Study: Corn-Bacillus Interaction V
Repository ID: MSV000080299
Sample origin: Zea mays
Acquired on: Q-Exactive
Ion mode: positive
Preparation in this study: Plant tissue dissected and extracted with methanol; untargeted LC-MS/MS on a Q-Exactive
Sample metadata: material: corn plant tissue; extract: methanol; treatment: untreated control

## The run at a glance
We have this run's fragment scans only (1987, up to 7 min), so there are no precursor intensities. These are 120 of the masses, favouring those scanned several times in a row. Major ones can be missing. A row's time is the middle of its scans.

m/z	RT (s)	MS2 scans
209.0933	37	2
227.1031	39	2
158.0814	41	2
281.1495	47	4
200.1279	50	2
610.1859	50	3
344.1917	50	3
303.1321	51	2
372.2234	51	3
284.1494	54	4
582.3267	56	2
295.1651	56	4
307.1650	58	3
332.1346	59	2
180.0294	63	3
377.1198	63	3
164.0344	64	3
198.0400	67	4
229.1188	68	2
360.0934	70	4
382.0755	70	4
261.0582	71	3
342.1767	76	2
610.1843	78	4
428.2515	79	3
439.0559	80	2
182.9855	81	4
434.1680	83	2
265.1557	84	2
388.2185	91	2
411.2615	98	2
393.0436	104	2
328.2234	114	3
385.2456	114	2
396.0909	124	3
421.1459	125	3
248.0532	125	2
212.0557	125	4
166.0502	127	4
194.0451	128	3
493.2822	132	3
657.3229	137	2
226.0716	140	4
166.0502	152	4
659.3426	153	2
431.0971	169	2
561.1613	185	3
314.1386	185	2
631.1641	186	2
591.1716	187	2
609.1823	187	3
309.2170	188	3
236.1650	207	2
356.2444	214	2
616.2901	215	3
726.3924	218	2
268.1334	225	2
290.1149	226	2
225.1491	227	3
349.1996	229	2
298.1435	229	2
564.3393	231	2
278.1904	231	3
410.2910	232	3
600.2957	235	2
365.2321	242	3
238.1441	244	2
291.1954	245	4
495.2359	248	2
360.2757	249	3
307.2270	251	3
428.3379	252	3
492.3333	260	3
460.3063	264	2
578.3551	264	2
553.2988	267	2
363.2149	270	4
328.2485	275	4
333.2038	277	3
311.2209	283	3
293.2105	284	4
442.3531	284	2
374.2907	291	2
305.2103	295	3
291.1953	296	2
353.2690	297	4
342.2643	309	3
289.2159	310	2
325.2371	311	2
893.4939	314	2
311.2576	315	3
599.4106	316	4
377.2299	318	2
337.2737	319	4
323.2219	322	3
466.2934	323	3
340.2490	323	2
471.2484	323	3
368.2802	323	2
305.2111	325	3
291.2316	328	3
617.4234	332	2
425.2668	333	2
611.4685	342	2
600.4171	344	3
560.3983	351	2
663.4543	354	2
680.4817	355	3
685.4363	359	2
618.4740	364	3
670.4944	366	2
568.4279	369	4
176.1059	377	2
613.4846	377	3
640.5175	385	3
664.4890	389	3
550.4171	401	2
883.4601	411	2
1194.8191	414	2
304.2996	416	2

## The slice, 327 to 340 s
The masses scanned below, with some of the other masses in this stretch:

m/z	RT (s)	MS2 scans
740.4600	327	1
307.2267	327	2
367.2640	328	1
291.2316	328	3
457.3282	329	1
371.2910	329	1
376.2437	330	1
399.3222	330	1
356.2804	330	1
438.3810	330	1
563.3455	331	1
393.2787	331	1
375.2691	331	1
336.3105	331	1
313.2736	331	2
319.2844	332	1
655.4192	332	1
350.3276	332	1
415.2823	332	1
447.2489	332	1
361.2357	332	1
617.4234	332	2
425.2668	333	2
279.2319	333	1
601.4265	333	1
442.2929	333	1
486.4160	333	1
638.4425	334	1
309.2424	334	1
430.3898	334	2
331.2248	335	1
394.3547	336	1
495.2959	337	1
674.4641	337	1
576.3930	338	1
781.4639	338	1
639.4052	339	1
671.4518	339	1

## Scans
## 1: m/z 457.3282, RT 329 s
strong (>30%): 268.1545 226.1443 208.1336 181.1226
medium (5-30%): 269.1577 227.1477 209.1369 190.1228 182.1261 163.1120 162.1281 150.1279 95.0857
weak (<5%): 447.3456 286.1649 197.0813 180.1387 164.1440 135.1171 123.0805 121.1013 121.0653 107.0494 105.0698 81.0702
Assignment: Ion formula probably C24H45N2O6+. This ion alone may not settle the call.
Annotated peaks: 95.0857 C7H11+; 150.1279 C10H16N+; 162.1281 C11H16N+; 163.1120 C11H15O+; 180.1387 C11H18NO+; 181.1226 C11H17O2+; 190.1228 C12H16NO+; 208.1336 C12H18NO2+; 226.1443 C12H20NO3+; 268.1545 C14H22NO4+ (C10H23NO2 lost)

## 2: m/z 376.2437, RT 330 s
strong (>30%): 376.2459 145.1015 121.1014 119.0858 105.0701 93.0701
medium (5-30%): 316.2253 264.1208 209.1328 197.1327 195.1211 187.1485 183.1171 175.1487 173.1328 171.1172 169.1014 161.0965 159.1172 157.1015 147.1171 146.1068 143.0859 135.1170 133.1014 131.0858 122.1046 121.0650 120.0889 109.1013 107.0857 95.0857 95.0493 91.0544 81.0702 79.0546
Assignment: C20H35NNaO4+; most likely C20H35NO4 as [M+Na]+. No structure assigned. This ion alone may not settle the call.
Annotated peaks: 79.0546 C6H7+; 81.0702 C6H9+; 91.0544 C7H7+; 93.0701 C7H9+; 95.0493 C6H7O+; 95.0857 C7H11+; 105.0701 C8H9+; 107.0857 C8H11+; 109.1013 C8H13+; 119.0858 C9H11+; 121.0650 C8H9O+; 131.0858 C10H11+; 133.1014 C10H13+; 135.1170 C10H15+; 143.0859 C11H11+; 145.1015 C11H13+; 147.1171 C11H15+; 157.1015 C12H13+; 159.1172 C12H15+; 161.0965 C11H13O+; 169.1014 C13H13+; 171.1172 C13H15+; 173.1328 C13H17+; 175.1487 C13H19+; 183.1171 C14H15+; 187.1485 C14H19+; 197.1327 C15H17+; 264.1208 C12H19NNaO4+ (C8H16 lost); 316.2253 C18H31NNaO2+ (C2H4O2 lost); 376.2459 C20H35NNaO4+ (precursor)

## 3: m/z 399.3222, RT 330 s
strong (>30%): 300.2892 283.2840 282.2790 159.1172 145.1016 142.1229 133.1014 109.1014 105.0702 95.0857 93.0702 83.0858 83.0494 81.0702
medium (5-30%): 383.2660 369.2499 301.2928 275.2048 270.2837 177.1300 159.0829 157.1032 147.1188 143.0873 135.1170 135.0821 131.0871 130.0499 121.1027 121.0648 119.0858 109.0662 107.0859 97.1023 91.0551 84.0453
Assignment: Ion formula probably C22H43N2O4+. This ion alone may not settle the call.
Annotated peaks: 81.0702 C6H9+; 83.0494 C5H7O+; 83.0858 C6H11+; 84.0453 C4H6NO+; 91.0551 C7H7+; 93.0702 C7H9+; 95.0857 C7H11+; 97.1023 C7H13+; 105.0702 C8H9+; 107.0859 C8H11+; 109.1014 C8H13+; 119.0858 C9H11+; 121.0648 C8H9O+; 130.0499 C5H8NO3+; 133.1014 C10H13+; 135.1170 C10H15+; 142.1229 C8H16NO+; 145.1016 C11H13+; 159.1172 C12H15+; 282.2790 C18H36NO+ (C4H7NO3 lost); 300.2892 C18H38NO2+ (C4H5NO2 lost)

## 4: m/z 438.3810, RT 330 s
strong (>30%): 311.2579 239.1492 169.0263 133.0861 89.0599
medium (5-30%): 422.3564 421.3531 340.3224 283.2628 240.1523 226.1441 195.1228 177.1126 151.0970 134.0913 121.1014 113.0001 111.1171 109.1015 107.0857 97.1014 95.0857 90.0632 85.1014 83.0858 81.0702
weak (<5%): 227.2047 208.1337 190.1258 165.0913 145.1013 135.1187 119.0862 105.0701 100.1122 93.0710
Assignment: Ion formula probably C23H52NO6+.
Annotated peaks: 81.0702 C6H9+; 83.0858 C6H11+; 85.1014 C6H13+; 95.0857 C7H11+; 97.1014 C7H13+; 105.0701 C8H9+; 107.0857 C8H11+; 109.1015 C8H13+; 111.1171 C8H15+; 145.1013 C11H13+; 151.0970 C6H15O4+; 195.1228 C8H19O5+; 239.1492 C10H23O6+ (C13H29N lost); 340.3224 C21H42NO2+; 421.3531 C23H49O6+ (NH3 lost)
Ranked candidates for C23H48O6 [M+NH4]+: 2-[2-[2-[2-(2-tridecoxyethoxy)ethoxy]ethoxy]ethoxy]ethanol, CCCCCCCCCCCCCOCCOCCOCCOCCOCCO, p=31%; none of these, p=69%

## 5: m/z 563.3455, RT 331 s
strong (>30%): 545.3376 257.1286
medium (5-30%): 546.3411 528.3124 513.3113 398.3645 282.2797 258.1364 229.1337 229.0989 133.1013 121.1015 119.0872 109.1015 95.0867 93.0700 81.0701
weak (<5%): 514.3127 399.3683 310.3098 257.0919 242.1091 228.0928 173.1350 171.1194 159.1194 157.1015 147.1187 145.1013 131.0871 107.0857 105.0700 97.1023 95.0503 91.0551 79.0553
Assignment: Low-mass fragments fit 133.1013 C10H13+, 109.1015 C8H13+, 93.0700 C7H9+, 81.0701 C6H9+.

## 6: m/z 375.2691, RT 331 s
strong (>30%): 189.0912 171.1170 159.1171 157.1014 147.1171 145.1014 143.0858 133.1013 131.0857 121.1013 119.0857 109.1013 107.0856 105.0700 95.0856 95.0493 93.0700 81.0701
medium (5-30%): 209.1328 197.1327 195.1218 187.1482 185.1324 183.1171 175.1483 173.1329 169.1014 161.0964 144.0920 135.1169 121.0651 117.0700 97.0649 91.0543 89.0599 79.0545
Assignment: Ion formula probably C27H35O+.
Annotated peaks: 79.0545 C6H7+; 81.0701 C6H9+; 91.0543 C7H7+; 93.0700 C7H9+; 95.0493 C6H7O+; 95.0856 C7H11+; 97.0649 C6H9O+; 105.0700 C8H9+; 107.0856 C8H11+; 109.1013 C8H13+; 117.0700 C9H9+; 119.0857 C9H11+; 121.0651 C8H9O+; 131.0857 C10H11+; 133.1013 C10H13+; 135.1169 C10H15+; 143.0858 C11H11+; 145.1014 C11H13+; 147.1171 C11H15+; 157.1014 C12H13+; 159.1171 C12H15+; 161.0964 C11H13O+; 169.1014 C13H13+; 171.1170 C13H15+; 173.1329 C13H17+; 175.1483 C13H19+; 183.1171 C14H15+ (C13H20O lost); 185.1324 C14H17+ (C13H18O lost); 187.1482 C14H19+ (C13H16O lost); 197.1327 C15H17+ (C12H18O lost); 209.1328 C16H17+ (C11H18O lost)
Ranked candidates: 3-hydroxy-10'-apo-alpha-carotenal, CC(C=CC=O)=CC=CC=C(C)C=CC=C(C)C=CC1C(C)=CC(O)CC1(C)C as [M+H-H2O]+, p=13%; CC(C=CC=O)=CC=CC=C(C)C=CC=C(C)C=CC1C(C)=CC=CC1(C)C as [M+H]+ (in silico), p=9%; none of these, p=78%

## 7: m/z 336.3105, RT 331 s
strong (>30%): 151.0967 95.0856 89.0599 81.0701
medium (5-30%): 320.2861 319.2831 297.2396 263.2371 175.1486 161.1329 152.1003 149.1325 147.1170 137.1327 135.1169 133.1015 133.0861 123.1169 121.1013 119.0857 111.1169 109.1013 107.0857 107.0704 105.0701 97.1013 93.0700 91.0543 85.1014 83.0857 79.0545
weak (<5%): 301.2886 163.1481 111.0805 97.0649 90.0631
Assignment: Likely Triethylene Glycol Monododecyl Ether, CCCCCCCCCCCCOCCOCCOCCO or a close isomer (C18H38O4, [M+NH4]+).
Annotated peaks: 79.0545 C6H7+; 81.0701 C6H9+; 83.0857 C6H11+; 85.1014 C6H13+; 91.0543 C7H7+; 93.0700 C7H9+; 95.0856 C7H11+; 97.0649 C6H9O+; 97.1013 C7H13+; 105.0701 C8H9+; 107.0704 C4H11O3+; 107.0857 C8H11+; 109.1013 C8H13+; 111.1169 C8H15+; 119.0857 C9H11+; 123.1169 C9H15+; 133.1015 C10H13+; 135.1169 C10H15+; 137.1327 C10H17+; 147.1170 C11H15+; 149.1325 C11H17+; 151.0967 C6H15O4+ (C12H27N lost); 161.1329 C12H17+; 163.1481 C12H19+; 175.1486 C13H19+; 319.2831 C18H39O4+ (NH3 lost)

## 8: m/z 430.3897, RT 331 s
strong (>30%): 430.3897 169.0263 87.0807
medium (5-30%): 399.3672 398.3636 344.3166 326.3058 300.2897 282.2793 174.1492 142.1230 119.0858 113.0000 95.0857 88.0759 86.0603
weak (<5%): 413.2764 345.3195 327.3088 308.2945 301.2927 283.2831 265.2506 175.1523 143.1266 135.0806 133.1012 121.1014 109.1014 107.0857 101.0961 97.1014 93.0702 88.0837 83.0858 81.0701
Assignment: Ion formula probably C25H52NO4+.
Annotated peaks: 81.0701 C6H9+; 83.0858 C6H11+; 86.0603 C4H8NO+; 87.0807 C5H11O+; 88.0759 C4H10NO+; 95.0857 C7H11+; 109.1014 C8H13+; 119.0858 C9H11+; 135.0806 C9H11O+; 142.1230 C8H16NO+; 174.1492 C9H20NO2+; 282.2793 C18H36NO+ (C7H16O3 lost); 300.2897 C18H38NO2+ (C7H14O2 lost); 326.3058 C20H40NO2+ (C5H12O2 lost); 344.3166 C20H42NO3+ (C5H10O lost); 398.3636 C24H48NO3+ (CH4O lost); 430.3897 C25H52NO4+ (precursor)

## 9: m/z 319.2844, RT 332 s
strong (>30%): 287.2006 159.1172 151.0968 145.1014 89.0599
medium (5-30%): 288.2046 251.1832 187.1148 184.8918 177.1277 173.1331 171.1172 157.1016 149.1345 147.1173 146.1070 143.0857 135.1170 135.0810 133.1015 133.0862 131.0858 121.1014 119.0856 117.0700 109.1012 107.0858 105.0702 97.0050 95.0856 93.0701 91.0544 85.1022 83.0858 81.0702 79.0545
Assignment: Comes out with scan 7, and the two masses fit one molecule, C18H38O4, as [M+NH4]+ there and [M+H]+ here. Likely Triethylene Glycol Monododecyl Ether, CCCCCCCCCCCCOCCOCCOCCO or a close isomer (C18H38O4, [M+H]+). Likely class: Organooxygen compounds. This scan alone may not settle the call.
Annotated peaks: 79.0545 C6H7+; 81.0702 C6H9+; 83.0858 C6H11+; 85.1022 C6H13+; 91.0544 C7H7+; 93.0701 C7H9+; 95.0856 C7H11+; 105.0702 C8H9+; 107.0858 C8H11+; 109.1012 C8H13+; 119.0856 C9H11+; 133.1015 C10H13+; 135.1170 C10H15+; 147.1173 C11H15+; 151.0968 C6H15O4+ (C12H24 lost)

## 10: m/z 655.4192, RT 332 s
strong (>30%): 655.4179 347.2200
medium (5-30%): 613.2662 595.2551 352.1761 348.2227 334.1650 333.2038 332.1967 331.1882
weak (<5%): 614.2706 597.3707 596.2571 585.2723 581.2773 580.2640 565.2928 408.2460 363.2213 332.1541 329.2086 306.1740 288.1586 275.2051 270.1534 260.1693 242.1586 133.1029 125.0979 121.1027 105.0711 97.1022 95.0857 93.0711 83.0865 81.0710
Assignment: Ion formula probably C37H60NaO8+. This ion alone may not settle the call.
Annotated peaks: 81.0710 C6H9+; 83.0865 C6H11+; 95.0857 C7H11+; 97.1022 C7H13+; 329.2086 C19H30NaO3+; 331.1882 C18H28NaO4+; 333.2038 C18H30NaO4+; 347.2200 C19H32NaO4+; 655.4179 C37H60NaO8+ (precursor)

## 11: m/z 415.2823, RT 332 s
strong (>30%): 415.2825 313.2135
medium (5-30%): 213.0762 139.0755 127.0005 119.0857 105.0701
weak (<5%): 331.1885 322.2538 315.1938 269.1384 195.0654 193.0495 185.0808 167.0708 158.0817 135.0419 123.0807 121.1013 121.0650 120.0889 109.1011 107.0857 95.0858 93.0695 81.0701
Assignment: Ion formula probably C24H40NaO4+.
Annotated peaks: 105.0701 C8H9+; 119.0857 C9H11+; 127.0005 C3H4NaO4+; 139.0755 C8H11O2+; 313.2135 C19H30NaO2+ (C5H10O2 lost); 331.1885 C18H28NaO4+ (C6H12 lost); 415.2825 C24H40NaO4+ (precursor)

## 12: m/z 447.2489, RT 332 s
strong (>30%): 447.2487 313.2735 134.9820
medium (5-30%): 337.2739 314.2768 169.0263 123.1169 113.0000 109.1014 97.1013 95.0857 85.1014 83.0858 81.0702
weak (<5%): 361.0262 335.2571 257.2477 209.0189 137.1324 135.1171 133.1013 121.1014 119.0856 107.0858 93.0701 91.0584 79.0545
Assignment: Tentatively CCCCCCCCCCCCCCCC(=O)OCC(O)COP(=O)(O)OC or a related isomer (C20H41O7P, [M+Na]+). Likely class: Glycerophospholipids.
Annotated peaks: 81.0702 C6H9+; 83.0858 C6H11+; 85.1014 C6H13+; 95.0857 C7H11+; 97.1013 C7H13+; 109.1014 C8H13+; 123.1169 C9H15+; 134.9820 CH5NaO4P+; 313.2735 C19H37O3+ (CH4NaO4P lost); 335.2571 C19H36NaO3+ (CH5O4P lost); 447.2487 C20H41NaO7P+ (precursor)
Ranked candidates for C20H41O7P [M+Na]+: CCCCCCCCCCCCCCCC(=O)OCC(O)COP(=O)(O)OC, p=41%; CCCCCCCCCCCCCCCC(=O)OC(CO)COP(=O)(O)OC (in silico), p=3%; none of these, p=56%

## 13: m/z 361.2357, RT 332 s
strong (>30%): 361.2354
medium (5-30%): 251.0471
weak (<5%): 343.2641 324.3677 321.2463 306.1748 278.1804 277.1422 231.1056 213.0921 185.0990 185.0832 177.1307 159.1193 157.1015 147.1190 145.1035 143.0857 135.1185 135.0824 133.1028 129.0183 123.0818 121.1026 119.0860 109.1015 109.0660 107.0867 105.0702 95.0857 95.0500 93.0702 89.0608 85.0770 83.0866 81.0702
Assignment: C20H34NaO4+; most likely C20H34O4 as [M+Na]+. No structure assigned.

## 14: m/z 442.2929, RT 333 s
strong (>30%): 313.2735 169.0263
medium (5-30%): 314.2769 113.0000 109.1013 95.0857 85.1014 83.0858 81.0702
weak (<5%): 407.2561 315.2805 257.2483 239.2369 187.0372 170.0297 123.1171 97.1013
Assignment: Appears at about the same time as scan 12, and the two masses fit one molecule, C20H41O7P, as [M+Na]+ there and [M+NH4]+ here. Tentatively CCCCCCCCCCCCCCCC(=O)OCC(O)COP(=O)(O)OC or a related isomer (C20H41O7P, [M+NH4]+). Likely class: Glycerophospholipids.
Annotated peaks: 81.0702 C6H9+; 83.0858 C6H11+; 85.1014 C6H13+; 95.0857 C7H11+; 109.1013 C8H13+; 113.0000 CH6O4P+; 169.0263 C4H10O5P+; 313.2735 C19H37O3+; 407.2561 C20H40O6P+ (H2O + NH3 lost)

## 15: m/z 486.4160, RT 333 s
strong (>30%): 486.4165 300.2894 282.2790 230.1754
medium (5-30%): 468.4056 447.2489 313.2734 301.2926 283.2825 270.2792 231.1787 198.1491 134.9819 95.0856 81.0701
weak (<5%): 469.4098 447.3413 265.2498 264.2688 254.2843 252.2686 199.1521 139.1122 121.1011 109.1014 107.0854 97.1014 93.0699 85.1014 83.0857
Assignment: Tentatively the lipid Cer 28:1;O4 (C28H55NO5, [M+H]+).
Annotated peaks: 81.0701 C6H9+; 83.0857 C6H11+; 95.0856 C7H11+; 109.1014 C8H13+; 198.1491 C11H20NO2+; 230.1754 C12H24NO3+; 252.2686 C17H34N+; 264.2688 C18H34N+; 270.2792 C17H36NO+; 282.2790 C18H36NO+; 300.2894 C18H38NO2+ (C10H18O3 lost); 313.2734 C19H37O3+ (C9H19NO2 lost); 468.4056 C28H54NO4+ (H2O lost); 486.4165 C28H56NO5+ (precursor)

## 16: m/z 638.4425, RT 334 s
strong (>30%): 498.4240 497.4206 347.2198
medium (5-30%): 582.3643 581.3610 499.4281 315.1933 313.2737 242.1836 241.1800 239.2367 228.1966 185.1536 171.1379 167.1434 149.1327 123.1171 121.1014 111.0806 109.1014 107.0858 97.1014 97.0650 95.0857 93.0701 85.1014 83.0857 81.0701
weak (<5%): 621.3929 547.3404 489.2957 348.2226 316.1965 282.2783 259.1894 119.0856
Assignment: Ion formula probably C32H65NO9P+. Likely class: Glycerophospholipids. This scan alone may not settle the call.
Annotated peaks: 81.0701 C6H9+; 83.0857 C6H11+; 85.1014 C6H13+; 93.0701 C7H9+; 95.0857 C7H11+; 97.0650 C6H9O+; 97.1014 C7H13+; 107.0858 C8H11+; 109.1014 C8H13+; 111.0806 C7H11O+; 123.1171 C9H15+; 149.1327 C11H17+; 167.1434 C11H19O+; 171.1379 C10H19O2+; 185.1536 C11H21O2+; 228.1966 C13H26NO2+; 239.2367 C16H31O+; 241.1800 C14H25O3+; 259.1894 C14H27O4+; 282.2783 C18H36NO+; 313.2737 C19H37O3+; 315.1933 C13H32O6P+; 497.4206 C30H57O5+ (C2H8NO4P lost)

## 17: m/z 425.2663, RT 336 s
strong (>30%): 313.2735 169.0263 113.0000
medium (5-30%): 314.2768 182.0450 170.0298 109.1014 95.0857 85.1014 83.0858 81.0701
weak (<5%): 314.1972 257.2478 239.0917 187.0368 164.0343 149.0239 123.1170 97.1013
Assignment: Comes out with scan 12, and the two masses fit one molecule, C20H41O7P, as [M+Na]+ there and [M+H]+ here. Tentatively CCCCCCCCCCCCCCCC(=O)OCC(O)COP(=O)(O)OC or a related isomer (C20H41O7P, [M+H]+). Likely class: Glycerophospholipids.
Annotated peaks: 81.0701 C6H9+; 83.0858 C6H11+; 85.1014 C6H13+; 95.0857 C7H11+; 109.1014 C8H13+; 113.0000 CH6O4P+; 169.0263 C4H10O5P+; 313.2735 C19H37O3+ (CH5O4P lost)

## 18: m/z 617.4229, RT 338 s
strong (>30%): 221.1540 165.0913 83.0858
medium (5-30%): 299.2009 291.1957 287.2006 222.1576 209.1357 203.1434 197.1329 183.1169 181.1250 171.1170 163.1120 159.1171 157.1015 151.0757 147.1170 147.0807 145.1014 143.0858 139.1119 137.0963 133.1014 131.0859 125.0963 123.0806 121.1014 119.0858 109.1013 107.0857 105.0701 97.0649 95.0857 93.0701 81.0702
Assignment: C40H57O5+; most likely C40H56O5 as [M+H]+. No structure assigned. Likely class: Prenol lipids.
Annotated peaks: 81.0702 C6H9+; 83.0858 C6H11+; 93.0701 C7H9+; 95.0857 C7H11+; 97.0649 C6H9O+; 105.0701 C8H9+; 107.0857 C8H11+; 109.1013 C8H13+; 119.0858 C9H11+; 123.0806 C8H11O+; 125.0963 C8H13O+; 131.0859 C10H11+; 133.1014 C10H13+; 137.0963 C9H13O+; 139.1119 C9H15O+; 143.0858 C11H11+; 145.1014 C11H13+; 147.0807 C10H11O+; 147.1170 C11H15+; 151.0757 C9H11O2+; 157.1015 C12H13+; 159.1171 C12H15+; 163.1120 C11H15O+; 165.0913 C10H13O2+; 171.1170 C13H15+; 183.1169 C14H15+; 197.1329 C15H17+; 203.1434 C14H19O+; 221.1540 C14H21O2+; 287.2006 C19H27O2+; 291.1957 C18H27O3+; 299.2009 C20H27O2+

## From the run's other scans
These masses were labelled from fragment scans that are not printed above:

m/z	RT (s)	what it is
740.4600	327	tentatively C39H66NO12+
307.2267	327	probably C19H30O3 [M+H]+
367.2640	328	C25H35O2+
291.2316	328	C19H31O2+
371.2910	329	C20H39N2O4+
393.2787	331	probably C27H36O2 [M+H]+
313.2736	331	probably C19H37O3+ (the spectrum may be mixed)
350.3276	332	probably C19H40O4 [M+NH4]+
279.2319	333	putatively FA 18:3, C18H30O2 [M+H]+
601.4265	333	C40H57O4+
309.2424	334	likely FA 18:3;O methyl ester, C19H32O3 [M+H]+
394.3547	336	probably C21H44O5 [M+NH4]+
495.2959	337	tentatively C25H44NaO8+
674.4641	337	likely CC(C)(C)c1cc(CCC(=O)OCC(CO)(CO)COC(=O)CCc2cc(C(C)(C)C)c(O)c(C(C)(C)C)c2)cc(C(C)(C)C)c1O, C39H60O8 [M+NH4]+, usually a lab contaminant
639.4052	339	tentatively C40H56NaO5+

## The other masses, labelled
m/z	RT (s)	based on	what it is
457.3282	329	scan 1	tentatively C24H45N2O6+
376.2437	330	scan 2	probably C20H35NO4 [M+Na]+
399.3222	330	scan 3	tentatively C22H43N2O4+
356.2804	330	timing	probably [M+NH4]+ of the molecule that gives 361.2357 (C20H34O4)
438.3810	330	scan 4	tentatively C23H52NO6+
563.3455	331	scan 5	unassigned
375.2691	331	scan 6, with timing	probably [M+H-H2O]+ of the molecule that gives 393.2787 (C27H36O2)
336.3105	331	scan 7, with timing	probably [M+NH4]+ of the molecule that gives 319.2844 (likely Triethylene Glycol Monododecyl Ether or an isomer), usually a lab contaminant
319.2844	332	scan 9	likely Triethylene Glycol Monododecyl Ether or an isomer, C18H38O4 [M+H]+, usually a lab contaminant
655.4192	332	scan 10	tentatively C37H60NaO8+
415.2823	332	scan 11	tentatively C24H40NaO4+
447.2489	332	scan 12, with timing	probably [M+Na]+ of the molecule that gives 425.2668 (tentatively CCCCCCCCCCCCCCCC(=O)OCC(O)COP(=O)(O)OC or an isomer)
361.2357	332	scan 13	probably C20H34O4 [M+Na]+
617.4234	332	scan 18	probably C40H56O5 [M+H]+
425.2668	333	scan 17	tentatively CCCCCCCCCCCCCCCC(=O)OCC(O)COP(=O)(O)OC or an isomer, C20H41O7P [M+H]+
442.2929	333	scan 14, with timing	probably [M+NH4]+ of the molecule that gives 425.2668 (tentatively CCCCCCCCCCCCCCCC(=O)OCC(O)COP(=O)(O)OC or an isomer)
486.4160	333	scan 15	tentatively Cer 28:1;O4, C28H55NO5 [M+H]+
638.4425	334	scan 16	tentatively C32H65NO9P+
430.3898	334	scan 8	tentatively C25H52NO4+
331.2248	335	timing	probably [M+Na]+ of the molecule that gives 309.2424 (likely FA 18:3;O methyl ester)
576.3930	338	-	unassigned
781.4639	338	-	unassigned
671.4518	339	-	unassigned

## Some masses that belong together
- At 331 s, 2 masses probably come from one molecule, C27H36O2: 393.2787 [M+H]+ and 375.2691 [M+H-H2O]+.
- At 332 s, 2 masses probably come from one molecule, likely Triethylene Glycol Monododecyl Ether or an isomer (C18H38O4), usually a lab contaminant: 319.2844 [M+H]+ and 336.3105 [M+NH4]+.
- At 332 s, 2 masses probably come from one molecule, C20H34O4: 361.2357 [M+Na]+ and 356.2804 [M+NH4]+.
- At 333 s, 3 masses probably come from one molecule, tentatively CCCCCCCCCCCCCCCC(=O)OCC(O)COP(=O)(O)OC or an isomer (C20H41O7P): 425.2668 [M+H]+, 447.2489 [M+Na]+ and 442.2929 [M+NH4]+.
- At 334 s, 2 masses probably come from one molecule, likely FA 18:3;O methyl ester (C19H32O3): 309.2424 [M+H]+ and 331.2248 [M+Na]+.